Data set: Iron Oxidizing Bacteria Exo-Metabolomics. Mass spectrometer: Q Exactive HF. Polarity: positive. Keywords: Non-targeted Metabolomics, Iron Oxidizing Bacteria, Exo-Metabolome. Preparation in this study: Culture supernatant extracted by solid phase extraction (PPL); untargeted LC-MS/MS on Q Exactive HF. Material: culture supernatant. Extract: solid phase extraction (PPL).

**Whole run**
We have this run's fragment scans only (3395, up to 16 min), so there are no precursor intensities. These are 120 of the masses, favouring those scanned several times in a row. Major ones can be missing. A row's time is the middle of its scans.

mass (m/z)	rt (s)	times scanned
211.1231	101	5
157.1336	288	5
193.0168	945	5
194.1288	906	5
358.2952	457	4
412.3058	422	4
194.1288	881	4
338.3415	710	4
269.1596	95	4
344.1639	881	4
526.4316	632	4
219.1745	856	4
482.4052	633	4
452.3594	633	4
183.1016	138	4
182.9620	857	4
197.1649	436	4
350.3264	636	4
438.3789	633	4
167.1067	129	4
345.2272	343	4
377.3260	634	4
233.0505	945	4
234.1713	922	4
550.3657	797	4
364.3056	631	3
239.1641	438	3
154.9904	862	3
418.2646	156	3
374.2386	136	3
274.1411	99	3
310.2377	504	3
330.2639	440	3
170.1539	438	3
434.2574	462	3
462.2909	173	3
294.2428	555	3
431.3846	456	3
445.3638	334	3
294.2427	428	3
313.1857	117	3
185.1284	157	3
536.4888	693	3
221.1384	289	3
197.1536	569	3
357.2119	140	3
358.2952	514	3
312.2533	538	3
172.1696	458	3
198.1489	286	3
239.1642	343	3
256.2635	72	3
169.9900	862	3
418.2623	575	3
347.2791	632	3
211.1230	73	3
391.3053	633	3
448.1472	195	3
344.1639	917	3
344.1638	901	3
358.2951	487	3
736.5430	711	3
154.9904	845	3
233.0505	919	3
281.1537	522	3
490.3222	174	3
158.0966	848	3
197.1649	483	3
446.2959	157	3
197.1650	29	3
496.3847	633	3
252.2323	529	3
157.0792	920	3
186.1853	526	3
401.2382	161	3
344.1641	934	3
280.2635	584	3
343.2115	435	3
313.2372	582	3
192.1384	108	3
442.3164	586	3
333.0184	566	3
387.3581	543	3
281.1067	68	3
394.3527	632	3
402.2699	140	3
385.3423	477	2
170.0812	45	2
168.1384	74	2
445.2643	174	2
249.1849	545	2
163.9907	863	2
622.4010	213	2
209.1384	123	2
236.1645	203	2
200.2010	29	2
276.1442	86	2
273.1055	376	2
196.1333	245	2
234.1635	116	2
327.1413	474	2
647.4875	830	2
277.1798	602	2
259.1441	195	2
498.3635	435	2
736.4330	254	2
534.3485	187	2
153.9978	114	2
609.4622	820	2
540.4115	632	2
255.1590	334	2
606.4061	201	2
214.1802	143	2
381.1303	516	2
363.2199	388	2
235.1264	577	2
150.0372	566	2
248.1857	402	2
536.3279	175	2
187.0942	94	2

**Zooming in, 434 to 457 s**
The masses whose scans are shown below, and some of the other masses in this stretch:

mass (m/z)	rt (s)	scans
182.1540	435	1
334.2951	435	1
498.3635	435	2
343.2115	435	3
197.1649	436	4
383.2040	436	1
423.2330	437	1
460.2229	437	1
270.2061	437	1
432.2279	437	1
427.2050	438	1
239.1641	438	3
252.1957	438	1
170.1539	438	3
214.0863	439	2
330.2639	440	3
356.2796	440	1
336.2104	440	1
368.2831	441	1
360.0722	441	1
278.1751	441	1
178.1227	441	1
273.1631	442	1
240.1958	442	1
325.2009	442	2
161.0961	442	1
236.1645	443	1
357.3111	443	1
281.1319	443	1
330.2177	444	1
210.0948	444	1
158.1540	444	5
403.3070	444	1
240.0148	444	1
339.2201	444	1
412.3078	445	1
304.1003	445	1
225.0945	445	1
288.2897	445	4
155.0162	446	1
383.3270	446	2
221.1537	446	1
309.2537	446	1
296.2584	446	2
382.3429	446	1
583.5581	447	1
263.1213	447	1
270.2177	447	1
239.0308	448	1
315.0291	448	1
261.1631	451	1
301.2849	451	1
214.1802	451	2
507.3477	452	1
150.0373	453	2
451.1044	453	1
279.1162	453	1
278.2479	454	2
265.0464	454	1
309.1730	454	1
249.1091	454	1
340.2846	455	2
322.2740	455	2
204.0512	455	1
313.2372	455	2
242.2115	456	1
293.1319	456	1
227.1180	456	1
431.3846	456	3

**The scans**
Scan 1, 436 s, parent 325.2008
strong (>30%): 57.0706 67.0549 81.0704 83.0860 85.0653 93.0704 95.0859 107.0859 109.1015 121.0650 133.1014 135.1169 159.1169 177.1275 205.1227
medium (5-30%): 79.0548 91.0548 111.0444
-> C18H29O5+; most likely C18H28O5 as [M+H]+. No structure assigned.
Peak formulas, by exact mass:
  205.1227 = C13H17O2+
  177.1275 = C12H17O+
  159.1169 = C12H15+
  135.1169 = C10H15+
  133.1014 = C10H13+
  121.0650 = C8H9O+
  111.0444 = C6H7O2+
  109.1015 = C8H13+
  107.0859 = C8H11+
  95.0859 = C7H11+
  93.0704 = C7H9+
  91.0548 = C7H7+
  85.0653 = C5H9O+
  83.0860 = C6H11+
  81.0704 = C6H9+
  79.0548 = C6H7+
  67.0549 = C5H7+
  57.0706 = C4H9+

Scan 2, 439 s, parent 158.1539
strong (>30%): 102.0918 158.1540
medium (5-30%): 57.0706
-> C9H20NO+; most likely C9H19NO as [M+H]+. No structure assigned.
Peak formulas, by exact mass:
  158.1540 = C9H20NO+ (precursor)
  102.0918 = C5H12NO+
  57.0706 = C4H9+

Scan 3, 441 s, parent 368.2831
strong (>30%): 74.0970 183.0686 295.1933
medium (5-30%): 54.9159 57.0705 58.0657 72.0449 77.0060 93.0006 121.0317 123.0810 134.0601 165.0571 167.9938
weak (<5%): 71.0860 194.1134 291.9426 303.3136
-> Tentative composition C18H42NO4S+.
Peak formulas, by exact mass:
  183.0686 = C6H15O4S+
  123.0810 = C8H11O+
  121.0317 = C4H9O2S+
  93.0006 = C2H5O2S+
  77.0060 = C2H5OS+
  74.0970 = C4H12N+
  72.0449 = C3H6NO+
  71.0860 = C5H11+
  58.0657 = C3H8N+
  57.0705 = C4H9+

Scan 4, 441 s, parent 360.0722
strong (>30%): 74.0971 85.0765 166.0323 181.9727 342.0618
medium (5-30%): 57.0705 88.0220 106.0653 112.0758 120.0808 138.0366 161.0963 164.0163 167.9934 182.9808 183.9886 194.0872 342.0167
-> Neutral losses: H2O to 342.0618. Fragments with one fitting formula: 120.0808 C8H10N+, 112.0758 C6H10NO+, 106.0653 C7H8N+, 85.0765 C4H9N2+, 74.0971 C4H12N+, 57.0705 C4H9+.

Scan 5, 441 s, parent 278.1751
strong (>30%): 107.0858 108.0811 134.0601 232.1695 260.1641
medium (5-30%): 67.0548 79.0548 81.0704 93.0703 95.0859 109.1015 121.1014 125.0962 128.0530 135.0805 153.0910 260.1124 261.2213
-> C16H24NO3+; most likely C16H23NO3 as [M+H]+. No structure assigned.
Peak formulas, by exact mass:
  232.1695 = C15H22NO+
  153.0910 = C9H13O2+
  135.0805 = C9H11O+
  134.0601 = C8H8NO+
  125.0962 = C8H13O+
  121.1014 = C9H13+
  109.1015 = C8H13+
  108.0811 = C7H10N+
  107.0858 = C8H11+
  95.0859 = C7H11+
  93.0703 = C7H9+
  81.0704 = C6H9+
  79.0548 = C6H7+
  67.0548 = C5H7+

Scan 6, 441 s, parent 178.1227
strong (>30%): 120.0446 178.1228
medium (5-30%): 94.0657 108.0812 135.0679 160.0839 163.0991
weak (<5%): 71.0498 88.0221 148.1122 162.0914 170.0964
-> C11H16NO+; most likely C11H15NO as [M+H]+. No structure assigned.
Peak formulas, by exact mass:
  178.1228 = C11H16NO+ (precursor)
  163.0991 = C10H13NO+•
  162.0914 = C10H12NO+
  148.1122 = C10H14N+
  135.0679 = C8H9NO+•
  120.0446 = C7H6NO+
  108.0812 = C7H10N+
  94.0657 = C6H8N+
  71.0498 = C4H7O+

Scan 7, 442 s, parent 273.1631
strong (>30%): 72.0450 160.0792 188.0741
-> Formula candidates: C13H25N2O2S+, score 0.88. The first would be C13H24N2O2S as [M+H]+. If C13H25N2O2S+: fragments: 188.0741 C8H14NO2S+, 160.0792 C7H14NOS+, 72.0450 C3H6NO+.

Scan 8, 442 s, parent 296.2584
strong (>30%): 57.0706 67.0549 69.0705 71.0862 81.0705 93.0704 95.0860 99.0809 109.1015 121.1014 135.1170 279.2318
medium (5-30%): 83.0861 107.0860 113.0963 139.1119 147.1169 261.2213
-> Ion formula C18H34NO2+; adduct and structure open.
Peak formulas, by exact mass:
  279.2318 = C18H31O2+
  261.2213 = C18H29O+
  147.1169 = C11H15+
  139.1119 = C9H15O+
  135.1170 = C10H15+
  121.1014 = C9H13+
  113.0963 = C7H13O+
  109.1015 = C8H13+
  107.0860 = C8H11+
  99.0809 = C6H11O+
  95.0860 = C7H11+
  93.0704 = C7H9+
  83.0861 = C6H11+
  81.0705 = C6H9+
  71.0862 = C5H11+
  69.0705 = C5H9+
  67.0549 = C5H7+
  57.0706 = C4H9+

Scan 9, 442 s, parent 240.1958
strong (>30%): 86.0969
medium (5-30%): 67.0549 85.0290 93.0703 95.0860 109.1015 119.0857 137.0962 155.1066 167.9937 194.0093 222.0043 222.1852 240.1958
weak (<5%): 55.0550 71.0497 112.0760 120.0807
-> C14H26NO2+; most likely C14H25NO2 as [M+H]+. No structure assigned.
Peak formulas, by exact mass:
  240.1958 = C14H26NO2+ (precursor)
  222.1852 = C14H24NO+
  155.1066 = C9H15O2+
  137.0962 = C9H13O+
  119.0857 = C9H11+
  112.0760 = C6H10NO+
  109.1015 = C8H13+
  95.0860 = C7H11+
  93.0703 = C7H9+
  86.0969 = C5H12N+
  85.0290 = C4H5O2+
  67.0549 = C5H7+

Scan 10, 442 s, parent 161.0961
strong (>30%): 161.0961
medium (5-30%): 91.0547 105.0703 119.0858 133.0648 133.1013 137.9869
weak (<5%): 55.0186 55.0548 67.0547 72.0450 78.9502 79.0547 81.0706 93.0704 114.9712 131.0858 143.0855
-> Ion formula C11H13O+; adduct and structure open.
Peak formulas, by exact mass:
  161.0961 = C11H13O+ (precursor)
  143.0855 = C11H11+
  133.1013 = C10H13+
  133.0648 = C9H9O+
  131.0858 = C10H11+
  119.0858 = C9H11+
  105.0703 = C8H9+
  93.0704 = C7H9+
  91.0547 = C7H7+
  81.0706 = C6H9+
  79.0547 = C6H7+
  67.0547 = C5H7+
  55.0548 = C4H7+
  55.0186 = C3H3O+

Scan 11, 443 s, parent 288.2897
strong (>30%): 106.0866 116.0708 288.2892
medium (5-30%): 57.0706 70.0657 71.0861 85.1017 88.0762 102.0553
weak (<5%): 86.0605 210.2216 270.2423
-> Ion formula C17H38NO2+; adduct and structure open.
Peak formulas, by exact mass:
  288.2892 = C17H38NO2+ (precursor)
  210.2216 = C14H28N+
  85.1017 = C6H13+
  71.0861 = C5H11+
  57.0706 = C4H9+

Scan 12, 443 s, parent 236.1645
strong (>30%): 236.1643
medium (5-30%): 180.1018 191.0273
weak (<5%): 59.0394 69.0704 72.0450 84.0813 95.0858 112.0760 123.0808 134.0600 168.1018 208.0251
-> Ion formula C14H22NO2+; adduct and structure open.
Peak formulas, by exact mass:
  236.1643 = C14H22NO2+ (precursor)
  180.1018 = C10H14NO2+
  134.0600 = C8H8NO+
  112.0760 = C6H10NO+
  95.0858 = C7H11+
  84.0813 = C5H10N+
  72.0450 = C3H6NO+
  69.0704 = C5H9+

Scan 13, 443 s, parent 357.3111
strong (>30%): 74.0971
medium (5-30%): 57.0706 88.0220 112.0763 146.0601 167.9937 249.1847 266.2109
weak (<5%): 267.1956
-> Tentative composition C20H41N2O3+. This ion alone may not settle the call.
Peak formulas, by exact mass:
  112.0763 = C6H10NO+
  74.0971 = C4H12N+
  57.0706 = C4H9+

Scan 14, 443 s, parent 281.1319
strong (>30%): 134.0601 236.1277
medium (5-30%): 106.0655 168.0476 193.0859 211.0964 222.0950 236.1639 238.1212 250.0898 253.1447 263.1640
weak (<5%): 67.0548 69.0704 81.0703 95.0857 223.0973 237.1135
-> Tentative composition C14H21N2O2S+. This ion alone may not settle the call. Some main peaks are unassigned, so the spectrum may be mixed.

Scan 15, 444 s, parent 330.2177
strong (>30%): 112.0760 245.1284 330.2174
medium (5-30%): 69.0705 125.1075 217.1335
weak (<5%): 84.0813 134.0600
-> Tentative composition C19H28N3O2+.
Candidates for C19H27N3O2 [M+H]+, with the chance of each:
  15% CN(C(=O)N1CCCCC1)c1ccc(C(=O)N2CCCCC2)cc1 (in silico)
  85% none of these
Peak formulas, by exact mass:
  330.2174 = C19H28N3O2+ (precursor)
  245.1284 = C14H17N2O2+
  217.1335 = C13H17N2O+
  134.0600 = C8H8NO+
  125.1075 = C7H13N2+
  112.0760 = C6H10NO+
  69.0705 = C5H9+

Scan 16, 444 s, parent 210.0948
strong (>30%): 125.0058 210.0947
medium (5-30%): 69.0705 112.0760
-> C11H16NOS+; most likely C11H15NOS as [M+H]+. No structure assigned.
Candidates for C11H15NOS [M+H]+, with the chance of each:
  16% (4-methylthiophen-2-yl)-piperidin-1-ylmethanone, Cc1csc(C(=O)N2CCCCC2)c1
  4% (5-methylthiophen-2-yl)-piperidin-1-ylmethanone, Cc1ccc(C(=O)N2CCCCC2)s1
  80% none of these
Peak formulas, by exact mass:
  210.0947 = C11H16NOS+ (precursor)
  125.0058 = C6H5OS+
  112.0760 = C6H10NO+
  69.0705 = C5H9+

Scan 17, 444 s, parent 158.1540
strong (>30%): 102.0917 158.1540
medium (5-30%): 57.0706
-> C9H20NO+; most likely C9H19NO as [M+H]+. No structure assigned.
Peak formulas, by exact mass:
  158.1540 = C9H20NO+ (precursor)
  102.0917 = C5H12NO+
  57.0706 = C4H9+

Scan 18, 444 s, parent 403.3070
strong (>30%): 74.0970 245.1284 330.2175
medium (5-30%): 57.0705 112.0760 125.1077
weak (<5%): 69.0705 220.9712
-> Fragments with one fitting formula: 125.1077 C7H13N2+, 112.0760 C6H10NO+, 74.0970 C4H12N+.

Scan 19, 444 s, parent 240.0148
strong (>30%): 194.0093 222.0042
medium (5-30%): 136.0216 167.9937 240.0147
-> Tentatively 2-(1,3-benzothiazol-2-ylsulfanyl)propanoic acid, CC(Sc1nc2ccccc2s1)C(=O)O (C10H9NO2S2, [M+H]+).
Candidates for C10H9NO2S2 [M+H]+, with the chance of each:
  55% 2-(1,3-benzothiazol-2-ylsulfanyl)propanoic acid, CC(Sc1nc2ccccc2s1)C(=O)O
  45% none of these
Peak formulas, by exact mass:
  240.0147 = C10H10NO2S2+ (precursor)
  222.0042 = C10H8NOS2+
  194.0093 = C9H8NS2+
  167.9937 = C7H6NS2+
  136.0216 = C7H6NS+

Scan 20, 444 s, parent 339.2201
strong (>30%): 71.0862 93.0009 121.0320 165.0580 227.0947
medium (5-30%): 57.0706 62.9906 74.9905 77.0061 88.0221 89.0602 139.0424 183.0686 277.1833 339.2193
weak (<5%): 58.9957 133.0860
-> C16H35O5S+; most likely C16H34O5S as [M+H]+. No structure assigned.
Peak formulas, by exact mass:
  339.2193 = C16H35O5S+ (precursor)
  277.1833 = C14H29O3S+
  227.0947 = C8H19O5S+
  183.0686 = C6H15O4S+
  165.0580 = C6H13O3S+
  139.0424 = C4H11O3S+
  133.0860 = C6H13O3+
  121.0320 = C4H9O2S+
  93.0009 = C2H5O2S+
  89.0602 = C4H9O2+
  77.0061 = C2H5OS+
  74.9905 = C2H3OS+
  71.0862 = C5H11+
  62.9906 = CH3OS+
  57.0706 = C4H9+

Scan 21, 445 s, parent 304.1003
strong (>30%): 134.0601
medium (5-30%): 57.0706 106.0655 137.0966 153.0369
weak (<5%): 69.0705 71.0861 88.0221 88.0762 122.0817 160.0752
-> C16H18NO3S+; most likely C16H17NO3S as [M+H]+. No structure assigned.
Peak formulas, by exact mass:
  153.0369 = C8H9OS+
  137.0966 = C9H13O+
  134.0601 = C8H8NO+
  122.0817 = C4H12NO3+
  106.0655 = C7H8N+
  71.0861 = C5H11+
  57.0706 = C4H9+

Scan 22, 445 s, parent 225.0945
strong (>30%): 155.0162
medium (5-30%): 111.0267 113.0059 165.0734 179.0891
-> Ion formula C12H17O2S+; adduct and structure open.
Peak formulas, by exact mass:
  179.0891 = C11H15S+
  165.0734 = C10H13S+
  155.0162 = C7H7O2S+
  113.0059 = C5H5OS+
  111.0267 = C6H7S+

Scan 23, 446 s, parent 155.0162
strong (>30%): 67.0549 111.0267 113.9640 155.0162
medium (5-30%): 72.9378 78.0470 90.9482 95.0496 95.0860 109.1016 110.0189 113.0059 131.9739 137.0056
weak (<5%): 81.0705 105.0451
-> Ion formula C7H7O2S+; adduct and structure open.
Peak formulas, by exact mass:
  155.0162 = C7H7O2S+ (precursor)
  137.0056 = C7H5OS+
  113.0059 = C5H5OS+
  111.0267 = C6H7S+
  95.0496 = C6H7O+
  67.0549 = C5H7+

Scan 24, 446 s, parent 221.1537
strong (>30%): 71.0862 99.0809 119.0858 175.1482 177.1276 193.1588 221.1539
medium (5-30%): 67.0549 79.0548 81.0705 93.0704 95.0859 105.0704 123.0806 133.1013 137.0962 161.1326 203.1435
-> Ion formula C14H21O2+; adduct and structure open.
Peak formulas, by exact mass:
  221.1539 = C14H21O2+ (precursor)
  203.1435 = C14H19O+
  193.1588 = C13H21O+
  177.1276 = C12H17O+
  175.1482 = C13H19+
  161.1326 = C12H17+
  137.0962 = C9H13O+
  133.1013 = C10H13+
  123.0806 = C8H11O+
  119.0858 = C9H11+
  105.0704 = C8H9+
  99.0809 = C6H11O+
  95.0859 = C7H11+
  93.0704 = C7H9+
  81.0705 = C6H9+
  79.0548 = C6H7+
  71.0862 = C5H11+
  67.0549 = C5H7+

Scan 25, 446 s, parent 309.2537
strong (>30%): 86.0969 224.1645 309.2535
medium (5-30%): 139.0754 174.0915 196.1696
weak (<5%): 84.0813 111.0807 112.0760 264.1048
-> Tentatively 1,8-di(piperidin-1-yl)octane-1,8-dione, O=C(CCCCCCC(=O)N1CCCCC1)N1CCCCC1 (C18H32N2O2, [M+H]+).
Candidates for C18H32N2O2 [M+H]+, with the chance of each:
  55% 1,8-di(piperidin-1-yl)octane-1,8-dione, O=C(CCCCCCC(=O)N1CCCCC1)N1CCCCC1
  45% none of these
Peak formulas, by exact mass:
  309.2535 = C18H33N2O2+ (precursor)
  224.1645 = C13H22NO2+
  196.1696 = C12H22NO+
  139.0754 = C8H11O2+
  86.0969 = C5H12N+
  84.0813 = C5H10N+

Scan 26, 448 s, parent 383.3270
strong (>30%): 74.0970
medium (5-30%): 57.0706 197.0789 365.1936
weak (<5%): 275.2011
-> Formula candidates: C22H43N2O3+, score 0.56. The first would be C22H42N2O3 as [M+H]+. If C22H43N2O3+: assigned ions: 74.0970 C4H12N+, 57.0706 C4H9+.

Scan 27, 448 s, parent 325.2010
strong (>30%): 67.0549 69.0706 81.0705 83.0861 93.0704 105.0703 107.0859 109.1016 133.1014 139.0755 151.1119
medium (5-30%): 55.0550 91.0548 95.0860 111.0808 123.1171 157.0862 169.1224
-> Tentative composition C18H29O5+.
Peak formulas, by exact mass:
  169.1224 = C10H17O2+
  157.0862 = C8H13O3+
  151.1119 = C10H15O+
  139.0755 = C8H11O2+
  133.1014 = C10H13+
  123.1171 = C9H15+
  111.0808 = C7H11O+
  109.1016 = C8H13+
  107.0859 = C8H11+
  105.0703 = C8H9+
  95.0860 = C7H11+
  93.0704 = C7H9+
  91.0548 = C7H7+
  83.0861 = C6H11+
  81.0705 = C6H9+
  69.0706 = C5H9+
  67.0549 = C5H7+
  55.0550 = C4H7+

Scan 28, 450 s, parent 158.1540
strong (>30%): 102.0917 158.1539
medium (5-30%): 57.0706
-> C9H20NO+; most likely C9H19NO as [M+H]+. No structure assigned.
Peak formulas, by exact mass:
  158.1539 = C9H20NO+ (precursor)
  102.0917 = C5H12NO+
  57.0706 = C4H9+

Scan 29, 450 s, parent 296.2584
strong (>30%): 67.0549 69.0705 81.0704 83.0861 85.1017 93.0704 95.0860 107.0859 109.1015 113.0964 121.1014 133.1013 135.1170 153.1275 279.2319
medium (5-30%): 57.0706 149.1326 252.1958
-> Ion formula C18H34NO2+; adduct and structure open.
Peak formulas, by exact mass:
  279.2319 = C18H31O2+
  252.1958 = C15H26NO2+
  153.1275 = C10H17O+
  149.1326 = C11H17+
  135.1170 = C10H15+
  133.1013 = C10H13+
  121.1014 = C9H13+
  113.0964 = C7H13O+
  109.1015 = C8H13+
  107.0859 = C8H11+
  95.0860 = C7H11+
  93.0704 = C7H9+
  85.1017 = C6H13+
  83.0861 = C6H11+
  81.0704 = C6H9+
  69.0705 = C5H9+
  67.0549 = C5H7+
  57.0706 = C4H9+

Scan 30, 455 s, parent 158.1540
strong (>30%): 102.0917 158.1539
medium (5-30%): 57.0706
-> C9H20NO+; most likely C9H19NO as [M+H]+. No structure assigned.
Peak formulas, by exact mass:
  158.1539 = C9H20NO+ (precursor)
  102.0917 = C5H12NO+
  57.0706 = C4H9+

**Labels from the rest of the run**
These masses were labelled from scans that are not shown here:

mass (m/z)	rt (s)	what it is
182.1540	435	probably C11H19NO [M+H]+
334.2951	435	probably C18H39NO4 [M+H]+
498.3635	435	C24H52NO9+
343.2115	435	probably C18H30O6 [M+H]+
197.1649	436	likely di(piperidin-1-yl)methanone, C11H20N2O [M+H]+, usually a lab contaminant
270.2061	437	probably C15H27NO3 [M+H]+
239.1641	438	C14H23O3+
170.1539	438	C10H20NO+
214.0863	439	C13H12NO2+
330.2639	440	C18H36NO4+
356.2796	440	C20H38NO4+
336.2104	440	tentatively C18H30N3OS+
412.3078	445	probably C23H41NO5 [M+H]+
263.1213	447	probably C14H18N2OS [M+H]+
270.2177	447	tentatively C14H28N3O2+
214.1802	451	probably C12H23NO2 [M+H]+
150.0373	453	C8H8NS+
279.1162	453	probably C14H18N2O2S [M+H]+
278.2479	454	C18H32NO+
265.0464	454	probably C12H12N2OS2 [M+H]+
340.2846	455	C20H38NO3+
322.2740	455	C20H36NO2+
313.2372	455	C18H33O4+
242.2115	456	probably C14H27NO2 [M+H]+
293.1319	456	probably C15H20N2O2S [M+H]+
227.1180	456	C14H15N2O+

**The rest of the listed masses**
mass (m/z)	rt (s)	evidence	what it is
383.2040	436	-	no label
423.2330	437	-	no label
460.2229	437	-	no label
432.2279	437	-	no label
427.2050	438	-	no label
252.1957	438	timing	probably [M+H-H2O]+ of the molecule that gives 270.2061 (C15H27NO3)
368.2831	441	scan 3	tentatively C18H42NO4S+
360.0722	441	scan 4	no label
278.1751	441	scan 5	probably C16H23NO3 [M+H]+
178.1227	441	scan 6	probably C11H15NO [M+H]+
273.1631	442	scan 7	no label
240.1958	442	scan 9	probably C14H25NO2 [M+H]+
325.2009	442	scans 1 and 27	probably C18H28O5 [M+H]+
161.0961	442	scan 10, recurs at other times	C11H13O+ (perhaps background, or a peak's tail)
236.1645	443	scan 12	C14H22NO2+
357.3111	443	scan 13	tentatively C20H41N2O3+
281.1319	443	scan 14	tentatively C14H21N2O2S+ (the spectrum may be mixed)
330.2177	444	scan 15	tentatively C19H28N3O2+
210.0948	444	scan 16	probably C11H15NOS [M+H]+
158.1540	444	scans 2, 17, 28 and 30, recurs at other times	probably C9H19NO [M+H]+ (perhaps background, or a peak's tail)
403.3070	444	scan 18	no label
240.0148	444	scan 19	tentatively 2-(1,3-benzothiazol-2-ylsulfanyl)propanoic acid, C10H9NO2S2 [M+H]+
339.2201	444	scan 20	probably C16H34O5S [M+H]+
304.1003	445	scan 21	probably C16H17NO3S [M+H]+
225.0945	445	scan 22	C12H17O2S+
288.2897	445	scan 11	C17H38NO2+
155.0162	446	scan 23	C7H7O2S+
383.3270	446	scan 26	no label
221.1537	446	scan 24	C14H21O2+
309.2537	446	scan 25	tentatively 1,8-di(piperidin-1-yl)octane-1,8-dione, C18H32N2O2 [M+H]+
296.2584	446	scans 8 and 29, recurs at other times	C18H34NO2+ (perhaps background, or a peak's tail)
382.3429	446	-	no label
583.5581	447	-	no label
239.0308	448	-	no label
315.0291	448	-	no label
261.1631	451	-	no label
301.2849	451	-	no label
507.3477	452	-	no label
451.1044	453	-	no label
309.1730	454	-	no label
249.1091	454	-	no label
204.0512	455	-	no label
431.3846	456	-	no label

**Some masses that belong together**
- At 437 s, 2 masses probably come from one molecule, C15H27NO3: 270.2061 [M+H]+ and 252.1957 [M+H-H2O]+.